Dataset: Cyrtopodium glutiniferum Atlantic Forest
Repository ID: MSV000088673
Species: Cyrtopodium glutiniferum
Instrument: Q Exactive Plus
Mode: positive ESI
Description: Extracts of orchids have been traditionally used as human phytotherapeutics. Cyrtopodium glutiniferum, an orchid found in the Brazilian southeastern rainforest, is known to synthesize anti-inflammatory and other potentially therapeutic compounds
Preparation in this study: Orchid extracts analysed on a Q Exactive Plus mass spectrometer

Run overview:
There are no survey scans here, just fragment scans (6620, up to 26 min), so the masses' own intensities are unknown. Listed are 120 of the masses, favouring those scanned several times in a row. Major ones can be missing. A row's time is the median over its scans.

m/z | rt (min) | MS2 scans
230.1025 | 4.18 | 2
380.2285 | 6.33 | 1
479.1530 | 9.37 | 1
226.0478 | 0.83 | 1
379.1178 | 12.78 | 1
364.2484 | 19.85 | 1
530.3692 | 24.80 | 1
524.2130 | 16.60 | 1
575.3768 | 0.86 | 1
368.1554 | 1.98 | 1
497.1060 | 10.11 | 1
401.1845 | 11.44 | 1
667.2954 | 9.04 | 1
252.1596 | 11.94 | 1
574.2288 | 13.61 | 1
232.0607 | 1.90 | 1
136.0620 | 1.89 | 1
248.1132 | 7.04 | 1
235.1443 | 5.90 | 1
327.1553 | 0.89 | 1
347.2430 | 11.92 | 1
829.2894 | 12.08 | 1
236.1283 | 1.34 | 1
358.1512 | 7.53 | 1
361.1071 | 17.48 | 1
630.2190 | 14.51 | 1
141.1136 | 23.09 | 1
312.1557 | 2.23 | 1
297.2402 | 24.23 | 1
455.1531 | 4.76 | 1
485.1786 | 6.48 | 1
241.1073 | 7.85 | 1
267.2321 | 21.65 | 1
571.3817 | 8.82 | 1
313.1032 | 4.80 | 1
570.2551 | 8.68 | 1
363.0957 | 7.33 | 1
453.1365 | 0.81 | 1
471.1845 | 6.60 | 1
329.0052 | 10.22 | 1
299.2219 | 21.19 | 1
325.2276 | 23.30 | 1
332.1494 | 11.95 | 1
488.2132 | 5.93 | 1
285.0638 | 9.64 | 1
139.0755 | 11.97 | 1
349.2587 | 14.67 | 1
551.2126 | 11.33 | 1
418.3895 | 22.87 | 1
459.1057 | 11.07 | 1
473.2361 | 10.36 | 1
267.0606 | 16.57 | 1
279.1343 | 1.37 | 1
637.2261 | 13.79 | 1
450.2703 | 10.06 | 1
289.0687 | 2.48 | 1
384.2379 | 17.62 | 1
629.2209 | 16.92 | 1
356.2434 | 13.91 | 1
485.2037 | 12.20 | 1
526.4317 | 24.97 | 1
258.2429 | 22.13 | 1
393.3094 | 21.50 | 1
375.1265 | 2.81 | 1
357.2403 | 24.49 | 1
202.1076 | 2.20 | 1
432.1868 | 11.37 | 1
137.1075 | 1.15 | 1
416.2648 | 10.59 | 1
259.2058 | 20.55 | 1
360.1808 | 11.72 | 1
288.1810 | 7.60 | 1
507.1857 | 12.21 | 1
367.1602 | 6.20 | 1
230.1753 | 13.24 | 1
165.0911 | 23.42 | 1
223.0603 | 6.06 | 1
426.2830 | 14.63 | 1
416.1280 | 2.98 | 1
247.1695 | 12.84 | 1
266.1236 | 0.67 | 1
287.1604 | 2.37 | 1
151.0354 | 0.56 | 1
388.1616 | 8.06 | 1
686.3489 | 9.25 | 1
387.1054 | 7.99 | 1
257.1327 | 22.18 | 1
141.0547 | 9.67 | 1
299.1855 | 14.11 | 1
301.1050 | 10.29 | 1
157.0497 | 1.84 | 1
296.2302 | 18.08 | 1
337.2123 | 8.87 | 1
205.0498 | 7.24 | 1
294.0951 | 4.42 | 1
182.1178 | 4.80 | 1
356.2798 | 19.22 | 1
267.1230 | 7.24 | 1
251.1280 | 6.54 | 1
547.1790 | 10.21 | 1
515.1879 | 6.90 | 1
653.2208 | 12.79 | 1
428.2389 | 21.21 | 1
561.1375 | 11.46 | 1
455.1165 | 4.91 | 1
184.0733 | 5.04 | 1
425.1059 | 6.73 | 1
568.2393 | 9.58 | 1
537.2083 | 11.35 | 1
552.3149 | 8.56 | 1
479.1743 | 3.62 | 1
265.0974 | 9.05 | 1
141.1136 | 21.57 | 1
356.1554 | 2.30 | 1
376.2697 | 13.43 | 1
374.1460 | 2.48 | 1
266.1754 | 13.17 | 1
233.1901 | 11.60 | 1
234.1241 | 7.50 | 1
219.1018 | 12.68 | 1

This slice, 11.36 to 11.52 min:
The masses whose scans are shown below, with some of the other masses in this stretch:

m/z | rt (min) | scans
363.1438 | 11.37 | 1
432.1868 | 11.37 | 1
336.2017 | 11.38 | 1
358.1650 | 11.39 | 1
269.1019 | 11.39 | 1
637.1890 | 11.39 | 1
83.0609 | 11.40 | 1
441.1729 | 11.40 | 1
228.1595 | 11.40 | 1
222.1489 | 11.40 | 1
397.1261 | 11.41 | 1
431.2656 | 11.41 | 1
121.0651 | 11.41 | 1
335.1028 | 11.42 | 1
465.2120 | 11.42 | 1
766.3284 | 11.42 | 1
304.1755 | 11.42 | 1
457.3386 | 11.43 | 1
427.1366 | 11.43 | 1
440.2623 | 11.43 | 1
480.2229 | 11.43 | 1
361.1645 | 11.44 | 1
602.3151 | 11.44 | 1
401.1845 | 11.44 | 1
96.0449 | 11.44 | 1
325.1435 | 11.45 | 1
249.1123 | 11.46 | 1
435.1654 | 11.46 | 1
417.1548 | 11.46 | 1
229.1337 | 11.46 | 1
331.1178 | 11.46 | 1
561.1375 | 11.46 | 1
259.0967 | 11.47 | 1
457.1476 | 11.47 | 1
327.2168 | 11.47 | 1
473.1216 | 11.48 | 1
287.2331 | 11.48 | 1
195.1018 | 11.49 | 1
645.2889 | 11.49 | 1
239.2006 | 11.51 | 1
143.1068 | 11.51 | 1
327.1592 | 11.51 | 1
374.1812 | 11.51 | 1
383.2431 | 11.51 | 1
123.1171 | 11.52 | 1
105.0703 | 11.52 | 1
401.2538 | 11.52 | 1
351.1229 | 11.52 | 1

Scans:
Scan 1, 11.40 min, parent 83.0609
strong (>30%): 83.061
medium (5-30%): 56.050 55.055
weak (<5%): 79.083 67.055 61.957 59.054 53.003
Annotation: Tentative composition C4H7N2+. Confidence 0.83.
Annotated peaks: 83.061: C4H7N2+ precursor; 56.050: C3H6N+ (loss of HCN)
Candidates for C4H6N2 [M+H]+, with the chance of each: Fomepizole, Cc1cn[nH]c1 0.09; 4-methylimidazole, Cc1cnc[nH]1 0.07; 1-Methylimidazole, Cn1ccnc1 0.05; 2-Methylimidazole, Cc1ncc[nH]1 0.04; other 0.75

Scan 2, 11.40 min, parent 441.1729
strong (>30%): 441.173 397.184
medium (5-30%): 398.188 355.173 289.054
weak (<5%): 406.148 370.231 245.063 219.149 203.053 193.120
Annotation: Likely formula C19H30O10 ([M+Na]+, ion C19H30NaO10+). Confidence 0.93.
Annotated peaks: 441.173: C19H30NaO10+ precursor; 397.184: C18H30NaO8+ (loss of CO2); 355.173: C16H28NaO7+ (loss of C3H2O3); 289.054: C9H14NaO9+ (loss of C10H16O); 203.053: C6H12NaO6+; 193.120: C10H18NaO2+

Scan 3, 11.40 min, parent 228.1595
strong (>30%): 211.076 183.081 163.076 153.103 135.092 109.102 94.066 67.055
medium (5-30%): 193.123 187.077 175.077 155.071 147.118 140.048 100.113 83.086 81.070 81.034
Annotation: Tentative composition C12H22NO3+. Confidence 0.75.
Annotated peaks: 193.123: C12H17O2+ (loss of H2O + NH3); 155.071: C8H11O3+ (loss of C4H11N); 147.118: C11H15+; 140.048: C7H8O3+•; 109.102: C8H13+ (loss of C4H9NO3); 83.086: C6H11+ (loss of C6H11NO3); 81.070: C6H9+ (loss of C6H13NO3); 81.034: C5H5O+ (loss of C7H17NO2); 67.055: C5H7+ (loss of C7H15NO3)

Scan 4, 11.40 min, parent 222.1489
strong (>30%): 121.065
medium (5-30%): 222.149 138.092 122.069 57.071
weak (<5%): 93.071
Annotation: Putatively C5:0 Tyramine (C13H19NO2, [M+H]+): CCCCC(=O)NCCc1ccc(O)cc1.
Annotated peaks: 222.149: C13H20NO2+ precursor; 138.092: C8H12NO+ from *NCCc1ccc(O)cc1; 121.065: C8H9O+ from *CCc1ccc(O)cc1; 93.071: C7H9+ (loss of C6H11NO2); 57.071: C4H9+ from *CCCC

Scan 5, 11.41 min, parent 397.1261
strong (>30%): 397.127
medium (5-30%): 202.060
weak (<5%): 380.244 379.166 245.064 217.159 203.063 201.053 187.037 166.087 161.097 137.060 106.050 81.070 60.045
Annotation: Likely formula C20H22O7 ([M+Na]+, ion C20H22NaO7+). Confidence 0.96.
Annotated peaks: 397.127: C20H22NaO7+ precursor; 245.064: C8H14NaO7+ (loss of C12H8); 202.060: C10H11NaO3+•; 201.053: C10H10NaO3+ (loss of C10H12O4); 187.037: C9H8NaO3+; 161.097: C11H13O+; 137.060: C8H9O2+; 81.070: C6H9+
Candidates for C20H22O7 [M+Na]+, with the chance of each: COc1cc(C(=O)C(CO)Oc2ccc(C=CCO)cc2OC)ccc1O (in silico) 0.18; COc1cc(C2Oc3cc(C=CCO)cc(OC)c3OC2CO)ccc1O 0.04; other 0.78

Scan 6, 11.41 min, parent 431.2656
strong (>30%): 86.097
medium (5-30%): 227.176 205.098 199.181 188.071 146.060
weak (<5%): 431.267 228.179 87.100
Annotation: Likely formula C23H34N4O4 ([M+H]+, ion C23H35N4O4+). Confidence 0.99. Class: Polypeptides.
Annotated peaks: 431.267: C23H35N4O4+ precursor; 227.176: C12H23N2O2+; 205.098: C11H13N2O2+; 199.181: C11H23N2O+; 188.071: C11H10NO2+; 146.060: C9H8NO+; 86.097: C5H12N+
Candidates for C23H34N4O4 [M+H]+, with the chance of each: CC(C)CC(N)C(=O)NC(CC(C)C)C(=O)NC(Cc1c[nH]c2ccccc12)C(=O)O 0.17; CCC(C)C(N)C(=O)NC(CC(C)C)C(=O)NC(Cc1c[nH]c2ccccc12)C(=O)O 0.12; CCC(C)C(NC(=O)C(N)CC(C)C)C(=O)NC(Cc1c[nH]c2ccccc12)C(=O)O 0.10; CCC(C)C(N)C(=O)NC(C(=O)NC(Cc1c[nH]c2ccccc12)C(=O)O)C(C)CC 0.08; other 0.53

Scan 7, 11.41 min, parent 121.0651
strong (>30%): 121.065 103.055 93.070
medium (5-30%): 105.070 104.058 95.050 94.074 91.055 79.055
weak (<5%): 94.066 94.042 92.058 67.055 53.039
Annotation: Ion formula C8H9O+; adduct and structure open. Confidence 1.00. Class: Benzene and substituted derivatives.
Annotated peaks: 121.065: C8H9O+ precursor; 103.055: C8H7+ (loss of H2O); 95.050: C6H7O+ (loss of C2H2); 93.070: C7H9+ (loss of CO); 91.055: C7H7+ (loss of CH2O); 79.055: C6H7+ (loss of C2H2O); 67.055: C5H7+ (loss of C3H2O); 53.039: C4H5+ (loss of C4H4O)

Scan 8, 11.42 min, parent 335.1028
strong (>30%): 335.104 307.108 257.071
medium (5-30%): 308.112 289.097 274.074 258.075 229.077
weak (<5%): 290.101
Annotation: [M+H]+ of C19H14N2O4; best candidate, uncertain: COc1cc(-c2nc(C(=O)O)cc3c2[nH]c2ccccc23)ccc1O. Confidence 0.60. Class: Harmala alkaloids.
Annotated peaks: 335.104: C19H15N2O4+ precursor; 307.108: C18H15N2O3+ (loss of CO); 289.097: C18H13N2O2+ (loss of CH2O2); 274.074: C17H10N2O2+•; 257.071: C17H9N2O+ (loss of C2H6O3); 229.077: C16H9N2+ (loss of C3H6O4)
Candidates for C19H14N2O4 [M+H]+, with the chance of each: COc1cc(-c2nc(C(=O)O)cc3c2[nH]c2ccccc23)ccc1O 0.60; other 0.40

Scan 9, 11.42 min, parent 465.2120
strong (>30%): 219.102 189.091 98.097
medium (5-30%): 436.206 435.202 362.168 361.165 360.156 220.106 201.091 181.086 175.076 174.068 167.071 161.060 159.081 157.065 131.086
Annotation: Likely formula C24H32O9 ([M+H]+, ion C24H33O9+). Confidence 0.97.
Annotated peaks: 435.202: C23H31O8+ (loss of CH2O); 361.165: C20H25O6+ (loss of C4H8O3); 219.102: C13H15O3+; 201.091: C13H13O2+; 189.091: C12H13O2+; 181.086: C10H13O3+; 175.076: C11H11O2+; 167.071: C9H11O3+; 161.060: C10H9O2+; 159.081: C11H11O+; 157.065: C11H9O+; 131.086: C10H11+

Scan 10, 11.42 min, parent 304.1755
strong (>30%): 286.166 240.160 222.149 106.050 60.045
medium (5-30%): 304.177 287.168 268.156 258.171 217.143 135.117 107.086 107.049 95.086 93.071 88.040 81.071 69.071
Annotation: Likely formula C14H25NO6 ([M+H]+, ion C14H26NO6+). Confidence 1.00.
Annotated peaks: 304.177: C14H26NO6+ precursor; 286.166: C14H24NO5+ (loss of H2O); 268.156: C14H22NO4+ (loss of 2 H2O); 258.171: C13H24NO4+ (loss of CH2O2); 240.160: C13H22NO3+ (loss of CH2O2 + H2O); 222.149: C13H20NO2+; 135.117: C10H15+ (loss of C4H11NO6); 107.086: C8H11+ (loss of C6H15NO6); 107.049: C7H7O+; 106.050: C3H8NO3+ (loss of C11H18O3); 95.086: C7H11+; 93.071: C7H9+; 88.040: C3H6NO2+; 81.071: C6H9+; 69.071: C5H9+; 60.045: C2H6NO+
Candidates for C14H25NO6 [M+H]+, with the chance of each: O=C(O)CCCCCCCCCC(=O)NC(CO)C(=O)O (in silico) 0.21; other 0.79

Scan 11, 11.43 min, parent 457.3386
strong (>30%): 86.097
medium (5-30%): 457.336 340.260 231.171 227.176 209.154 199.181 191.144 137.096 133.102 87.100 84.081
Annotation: Likely formula C23H44N4O5 ([M+H]+, ion C23H45N4O5+). Confidence 0.95.
Annotated peaks: 457.336: C23H45N4O5+ precursor; 340.260: C18H34N3O3+ (loss of C5H11NO2); 231.171: C11H23N2O3+; 227.176: C12H23N2O2+; 209.154: C13H21O2+; 199.181: C11H23N2O+; 191.144: C13H19O+; 137.096: C9H13O+; 133.102: C10H13+; 86.097: C5H12N+; 84.081: C5H10N+

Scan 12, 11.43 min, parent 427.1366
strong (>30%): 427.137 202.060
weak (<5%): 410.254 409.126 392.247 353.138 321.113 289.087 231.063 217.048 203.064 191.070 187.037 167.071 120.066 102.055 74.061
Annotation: Likely formula C21H24O8 ([M+Na]+, ion C21H24NaO8+). Confidence 0.97.
Annotated peaks: 427.137: C21H24NaO8+ precursor; 409.126: C21H22NaO7+ (loss of H2O); 353.138: C19H22NaO5+ (loss of C2H2O3); 321.113: C20H17O4+; 289.087: C19H13O3+; 231.063: C11H12NaO4+ (loss of C10H12O4); 217.048: C10H10NaO4+; 202.060: C10H11NaO3+•; 191.070: C11H11O3+; 187.037: C9H8NaO3+; 167.071: C9H11O3+
Candidates for C21H24O8 [M+Na]+, with the chance of each: COc1cc(C=CCO)ccc1OC(CO)C(=O)c1cc(OC)c(O)c(OC)c1 (in silico) 0.16; Nitidanin, COc1cc(C2Oc3cc(C=CCO)cc(OC)c3OC2CO)cc(OC)c1O 0.03; other 0.81

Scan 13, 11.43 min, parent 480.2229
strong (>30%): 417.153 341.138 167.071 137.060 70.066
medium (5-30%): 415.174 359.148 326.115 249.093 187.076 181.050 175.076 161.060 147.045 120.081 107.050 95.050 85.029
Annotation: Tentative composition C24H34NO9+. This scan alone may not settle the call. Confidence 0.86.
Annotated peaks: 249.093: C17H13O2+; 187.076: C12H11O2+; 181.050: C9H9O4+; 175.076: C11H11O2+; 167.071: C9H11O3+; 161.060: C10H9O2+; 147.045: C9H7O2+; 137.060: C8H9O2+; 107.050: C7H7O+; 95.050: C6H7O+; 85.029: C4H5O2+

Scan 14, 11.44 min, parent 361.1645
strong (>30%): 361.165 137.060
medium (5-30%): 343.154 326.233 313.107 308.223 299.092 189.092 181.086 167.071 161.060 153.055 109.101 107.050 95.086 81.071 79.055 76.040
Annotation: Tentative composition C20H25O6+. Confidence 0.87.
Annotated peaks: 361.165: C20H25O6+ precursor; 313.107: C18H17O5+; 299.092: C17H15O5+; 189.092: C12H13O2+ (loss of C8H12O4); 181.086: C10H13O3+ (loss of C10H12O3); 167.071: C9H11O3+ (loss of C11H14O3); 161.060: C10H9O2+; 153.055: C8H9O3+; 137.060: C8H9O2+; 109.101: C8H13+; 107.050: C7H7O+; 95.086: C7H11+; 81.071: C6H9+; 79.055: C6H7+
Candidates for C20H24O6 [M+H]+, with the chance of each: Dibenzo-18-crown-6, c1ccc2c(c1)OCCOCCOc1ccccc1OCCOCCO2 0.20; Dihydrodehydrodiconiferyl alcohol, COc1cc(C2Oc3c(OC)cc(CCCO)cc3C2CO)ccc1O 0.03; other 0.77

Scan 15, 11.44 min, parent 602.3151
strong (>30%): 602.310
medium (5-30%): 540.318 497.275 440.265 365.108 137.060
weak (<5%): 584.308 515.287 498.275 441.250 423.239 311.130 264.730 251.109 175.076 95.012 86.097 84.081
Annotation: Fragments with one fitting formula: 86.097 C5H12N+, 84.081 C5H10N+. No confident formula. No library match.

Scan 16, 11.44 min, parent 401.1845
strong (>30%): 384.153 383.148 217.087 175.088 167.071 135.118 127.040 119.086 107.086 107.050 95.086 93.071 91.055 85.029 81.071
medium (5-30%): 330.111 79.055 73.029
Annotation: Fragments with one fitting formula: 135.118 C10H15+, 127.040 C6H7O3+, 119.086 C9H11+, 107.086 C8H11+, 107.050 C7H7O+, 95.086 C7H11+, 93.071 C7H9+, 91.055 C7H7+, 85.029 C4H5O2+. No confident formula. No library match.

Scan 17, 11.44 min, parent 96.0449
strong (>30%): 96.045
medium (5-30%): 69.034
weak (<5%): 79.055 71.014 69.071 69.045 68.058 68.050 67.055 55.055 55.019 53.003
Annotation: Tentative composition C5H6NO+.

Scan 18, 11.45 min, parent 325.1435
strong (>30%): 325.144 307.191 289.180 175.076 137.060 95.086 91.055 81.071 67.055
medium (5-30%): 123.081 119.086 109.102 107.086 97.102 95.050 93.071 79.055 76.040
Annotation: Tentative composition C20H21O4+. Confidence 0.86.
Annotated peaks: 325.144: C20H21O4+ precursor; 175.076: C11H11O2+ (loss of C9H10O2); 137.060: C8H9O2+ (loss of C12H12O2); 123.081: C8H11O+; 119.086: C9H11+; 109.102: C8H13+; 107.086: C8H11+; 97.102: C7H13+; 95.086: C7H11+; 95.050: C6H7O+; 93.071: C7H9+; 91.055: C7H7+; 81.071: C6H9+; 79.055: C6H7+; 67.055: C5H7+

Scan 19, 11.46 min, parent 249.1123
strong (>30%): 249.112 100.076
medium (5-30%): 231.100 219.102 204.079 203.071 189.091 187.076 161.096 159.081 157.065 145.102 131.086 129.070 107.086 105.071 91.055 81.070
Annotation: Ion formula C14H17O4+; adduct and structure open. Confidence 0.99.
Annotated peaks: 249.112: C14H17O4+ precursor; 219.102: C13H15O3+ (loss of CH2O); 204.079: C12H12O3+•; 203.071: C12H11O3+ (loss of C2H6O); 189.091: C12H13O2+ (loss of C2H4O2); 187.076: C12H11O2+ (loss of C2H6O2); 161.096: C11H13O+ (loss of C3H4O3); 159.081: C11H11O+ (loss of C3H6O3); 157.065: C11H9O+ (loss of C3H8O3); 145.102: C11H13+ (loss of C3H4O4); 131.086: C10H11+ (loss of C4H6O4); 129.070: C10H9+ (loss of C4H8O4); 107.086: C8H11+ (loss of C6H6O4); 105.071: C8H9+ (loss of C6H8O4); 91.055: C7H7+ (loss of C7H10O4); 81.070: C6H9+ (loss of C8H8O4)

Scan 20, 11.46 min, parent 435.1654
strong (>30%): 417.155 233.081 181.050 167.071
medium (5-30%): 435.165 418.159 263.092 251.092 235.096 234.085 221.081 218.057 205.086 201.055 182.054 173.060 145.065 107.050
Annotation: [M+H]+ of C22H26O9; a weak lead is Ciwujiatone, COc1cc(C(=O)C2COC(c3cc(OC)c(O)c(OC)c3)C2CO)cc(OC)c1O or something close to it. Confidence 0.52. Class: Furanoid lignans.
Annotated peaks: 435.165: C22H27O9+ precursor; 417.155: C22H25O8+ (loss of H2O); 263.092: C14H15O5+ (loss of C8H12O4); 251.092: C13H15O5+ (loss of C9H12O4); 235.096: C13H15O4+; 233.081: C13H13O4+; 221.081: C12H13O4+; 205.086: C12H13O3+; 201.055: C12H9O3+; 181.050: C9H9O4+; 173.060: C11H9O2+; 167.071: C9H11O3+; 145.065: C10H9O+; 107.050: C7H7O+
Candidates for C22H26O9 [M+H]+, with the chance of each: Ciwujiatone, COc1cc(C(=O)C2COC(c3cc(OC)c(O)c(OC)c3)C2CO)cc(OC)c1O 0.45; COc1cc(C2OCC3C2COC3(O)c2cc(OC)c(O)c(OC)c2)cc(OC)c1O (in silico) 0.03; other 0.52

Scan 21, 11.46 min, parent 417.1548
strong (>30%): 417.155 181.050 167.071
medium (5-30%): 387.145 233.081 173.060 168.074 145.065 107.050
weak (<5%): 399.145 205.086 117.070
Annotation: Ion formula C22H25O8+; adduct and structure open. Confidence 0.99.
Annotated peaks: 417.155: C22H25O8+ precursor; 399.145: C22H23O7+ (loss of H2O); 387.145: C21H23O7+ (loss of CH2O); 233.081: C13H13O4+ (loss of C9H12O4); 181.050: C9H9O4+; 173.060: C11H9O2+; 167.071: C9H11O3+; 145.065: C10H9O+; 117.070: C9H9+; 107.050: C7H7O+

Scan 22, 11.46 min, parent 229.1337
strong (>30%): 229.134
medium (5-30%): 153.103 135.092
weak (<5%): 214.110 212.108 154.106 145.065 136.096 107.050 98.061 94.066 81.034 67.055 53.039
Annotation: [M+H]+ of C14H16N2O; best candidate, uncertain: Bacillipyrazine A, Cc1nc(C)c(Cc2ccc(O)cc2)nc1C. Confidence 0.66.
Annotated peaks: 229.134: C14H17N2O+ precursor; 212.108: C14H14NO+ (loss of NH3); 153.103: C8H13N2O+ (loss of C6H4); 145.065: C10H9O+ (loss of C4H8N2); 135.092: C8H11N2+ (loss of C6H6O); 107.050: C7H7O+ (loss of C7H10N2); 98.061: C5H8NO+ (loss of C9H9N); 94.066: C6H8N+ (loss of C8H9NO); 81.034: C5H5O+ (loss of C9H12N2); 67.055: C5H7+ (loss of C9H10N2O); 53.039: C4H5+ (loss of C10H12N2O)
Candidates for C14H16N2O [M+H]+, with the chance of each: Bacillipyrazine A, Cc1nc(C)c(Cc2ccc(O)cc2)nc1C 0.66; other 0.34

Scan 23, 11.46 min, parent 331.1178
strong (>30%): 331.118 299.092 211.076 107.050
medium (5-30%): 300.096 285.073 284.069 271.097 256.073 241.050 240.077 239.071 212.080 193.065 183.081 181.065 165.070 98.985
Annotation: Likely formula C18H18O6 ([M+H]+, ion C18H19O6+). Confidence 0.75.
Annotated peaks: 331.118: C18H19O6+ precursor; 299.092: C17H15O5+ (loss of CH4O); 284.069: C16H12O5+•; 271.097: C16H15O4+ (loss of C2H4O2); 256.073: C15H12O4+•; 241.050: C14H9O4+ (loss of C4H10O2); 239.071: C15H11O3+ (loss of C3H8O3); 211.076: C14H11O2+ (loss of C4H8O4); 193.065: C14H9O+ (loss of C4H10O5); 183.081: C13H11O+ (loss of C5H8O5); 181.065: C13H9O+ (loss of C5H10O5); 165.070: C13H9+ (loss of C5H10O6); 107.050: C7H7O+

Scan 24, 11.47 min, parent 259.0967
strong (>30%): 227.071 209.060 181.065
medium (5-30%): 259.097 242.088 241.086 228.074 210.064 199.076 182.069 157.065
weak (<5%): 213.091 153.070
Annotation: Likely formula C15H14O4 ([M+H]+, ion C15H15O4+). Confidence 0.96.
Annotated peaks: 259.097: C15H15O4+ precursor; 241.086: C15H13O3+ (loss of H2O); 227.071: C14H11O3+ (loss of CH4O); 209.060: C14H9O2+; 199.076: C13H11O2+ (loss of C2H4O2); 181.065: C13H9O+ (loss of C2H6O3); 157.065: C11H9O+ (loss of C4H6O3); 153.070: C12H9+ (loss of C3H6O4)

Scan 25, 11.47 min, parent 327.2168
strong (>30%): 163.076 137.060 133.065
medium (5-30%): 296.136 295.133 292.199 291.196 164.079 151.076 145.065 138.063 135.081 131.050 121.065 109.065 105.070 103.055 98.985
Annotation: Ion formula C18H31O5+; adduct and structure open. Confidence 0.93.
Annotated peaks: 291.196: C18H27O3+ (loss of 2 H2O); 163.076: C10H11O2+; 151.076: C9H11O2+ (loss of C9H20O3); 145.065: C10H9O+; 137.060: C8H9O2+ (loss of C10H22O3); 135.081: C9H11O+ (loss of C9H20O4); 133.065: C9H9O+; 131.050: C9H7O+; 121.065: C8H9O+; 109.065: C7H9O+; 105.070: C8H9+; 103.055: C8H7+

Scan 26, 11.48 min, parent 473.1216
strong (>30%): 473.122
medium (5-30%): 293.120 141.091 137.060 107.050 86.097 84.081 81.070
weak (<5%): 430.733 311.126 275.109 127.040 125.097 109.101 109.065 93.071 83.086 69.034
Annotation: Comes out with scan 20, and the two masses fit one molecule, C22H26O9, as [M+H]+ there and [M+K]+ here. Going by this scan only: Fragments with one fitting formula: 127.040 C6H7O3+, 125.097 C8H13O+, 109.101 C8H13+, 109.065 C7H9O+, 107.050 C7H7O+, 93.071 C7H9+, 86.097 C5H12N+, 84.081 C5H10N+, 83.086 C6H11+, 81.070 C6H9+, 69.034 C4H5O+. No confident formula. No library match.

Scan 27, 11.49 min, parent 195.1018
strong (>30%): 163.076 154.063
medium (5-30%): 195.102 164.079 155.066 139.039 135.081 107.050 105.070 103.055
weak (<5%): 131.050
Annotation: [M+H]+, C11H14O3, C=CCc1cc(OC)c(O)c(OC)c1, 4-Allyl-2,6-dimethoxyphenol [level 2]. (Benzenoids > Phenols).
Annotated peaks: 195.102: C11H15O3+ precursor; 163.076: C10H11O2+ (loss of CH4O); 154.063: C8H10O3+•; 139.039: C7H7O3+ (loss of C4H8); 135.081: C9H11O+ (loss of C2H4O2); 131.050: C9H7O+; 107.050: C7H7O+ hydroxybenzyl; 105.070: C8H9+ (loss of C3H6O3); 103.055: C8H7+ (loss of C3H8O3)

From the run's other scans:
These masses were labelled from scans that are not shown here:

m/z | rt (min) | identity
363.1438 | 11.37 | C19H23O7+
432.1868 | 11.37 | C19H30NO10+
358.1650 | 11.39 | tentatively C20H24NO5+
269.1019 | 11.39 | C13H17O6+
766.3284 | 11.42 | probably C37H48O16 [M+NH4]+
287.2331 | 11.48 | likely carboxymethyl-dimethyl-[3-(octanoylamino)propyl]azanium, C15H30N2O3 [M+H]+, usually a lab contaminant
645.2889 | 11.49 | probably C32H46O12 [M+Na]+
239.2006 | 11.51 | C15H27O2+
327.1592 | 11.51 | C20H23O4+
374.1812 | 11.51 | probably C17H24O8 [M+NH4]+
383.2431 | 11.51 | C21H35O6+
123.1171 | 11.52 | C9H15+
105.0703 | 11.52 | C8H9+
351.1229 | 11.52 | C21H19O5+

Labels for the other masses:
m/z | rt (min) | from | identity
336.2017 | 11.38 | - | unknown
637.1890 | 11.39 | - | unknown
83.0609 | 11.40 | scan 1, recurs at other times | tentatively C4H7N2+ (perhaps background, or a peak's tail)
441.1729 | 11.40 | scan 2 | probably C19H30O10 [M+Na]+
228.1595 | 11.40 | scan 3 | tentatively C12H22NO3+
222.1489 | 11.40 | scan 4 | putatively C5:0 Tyramine, C13H19NO2 [M+H]+
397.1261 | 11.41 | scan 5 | probably C20H22O7 [M+Na]+
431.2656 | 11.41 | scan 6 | probably C23H34N4O4 [M+H]+
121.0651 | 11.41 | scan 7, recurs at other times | C8H9O+ (perhaps background, or a peak's tail)
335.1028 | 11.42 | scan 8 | tentatively COc1cc(-c2nc(C(=O)O)cc3c2[nH]c2ccccc23)ccc1O, C19H14N2O4 [M+H]+
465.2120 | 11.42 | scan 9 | probably C24H32O9 [M+H]+
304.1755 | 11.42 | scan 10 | probably C14H25NO6 [M+H]+
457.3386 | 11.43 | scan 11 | probably C23H44N4O5 [M+H]+
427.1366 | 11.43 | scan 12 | probably C21H24O8 [M+Na]+
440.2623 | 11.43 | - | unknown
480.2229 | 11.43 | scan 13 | tentatively C24H34NO9+
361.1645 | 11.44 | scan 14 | tentatively C20H25O6+
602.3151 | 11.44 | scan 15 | unknown
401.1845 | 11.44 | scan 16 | unknown
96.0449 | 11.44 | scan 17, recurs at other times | tentatively C5H6NO+ (perhaps background, or a peak's tail)
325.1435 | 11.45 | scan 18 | tentatively C20H21O4+
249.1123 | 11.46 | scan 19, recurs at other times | C14H17O4+ (perhaps background, or a peak's tail)
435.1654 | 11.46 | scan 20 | tentatively Ciwujiatone or an isomer, C22H26O9 [M+H]+
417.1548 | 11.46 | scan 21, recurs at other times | C22H25O8+ (perhaps background, or a peak's tail)
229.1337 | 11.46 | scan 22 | tentatively Bacillipyrazine A, C14H16N2O [M+H]+
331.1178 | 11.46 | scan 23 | probably C18H18O6 [M+H]+
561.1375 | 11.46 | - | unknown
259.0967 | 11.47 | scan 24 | probably C15H14O4 [M+H]+
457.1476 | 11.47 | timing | probably [M+Na]+ of the molecule that gives 435.1654 (tentatively Ciwujiatone or an isomer)
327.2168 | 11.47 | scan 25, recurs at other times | C18H31O5+ (perhaps background, or a peak's tail)
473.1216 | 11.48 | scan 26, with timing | probably [M+K]+ of the molecule that gives 435.1654 (tentatively Ciwujiatone or an isomer)
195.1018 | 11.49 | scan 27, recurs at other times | putatively 4-Allyl-2,6-dimethoxyphenol, C11H14O3 [M+H]+ (perhaps background, or a peak's tail)
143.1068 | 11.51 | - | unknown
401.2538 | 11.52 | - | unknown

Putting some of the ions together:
- At 11.46 min, 3 masses probably come from one molecule, tentatively Ciwujiatone or an isomer (C22H26O9): 435.1654 [M+H]+, 457.1476 [M+Na]+ and 473.1216 [M+K]+.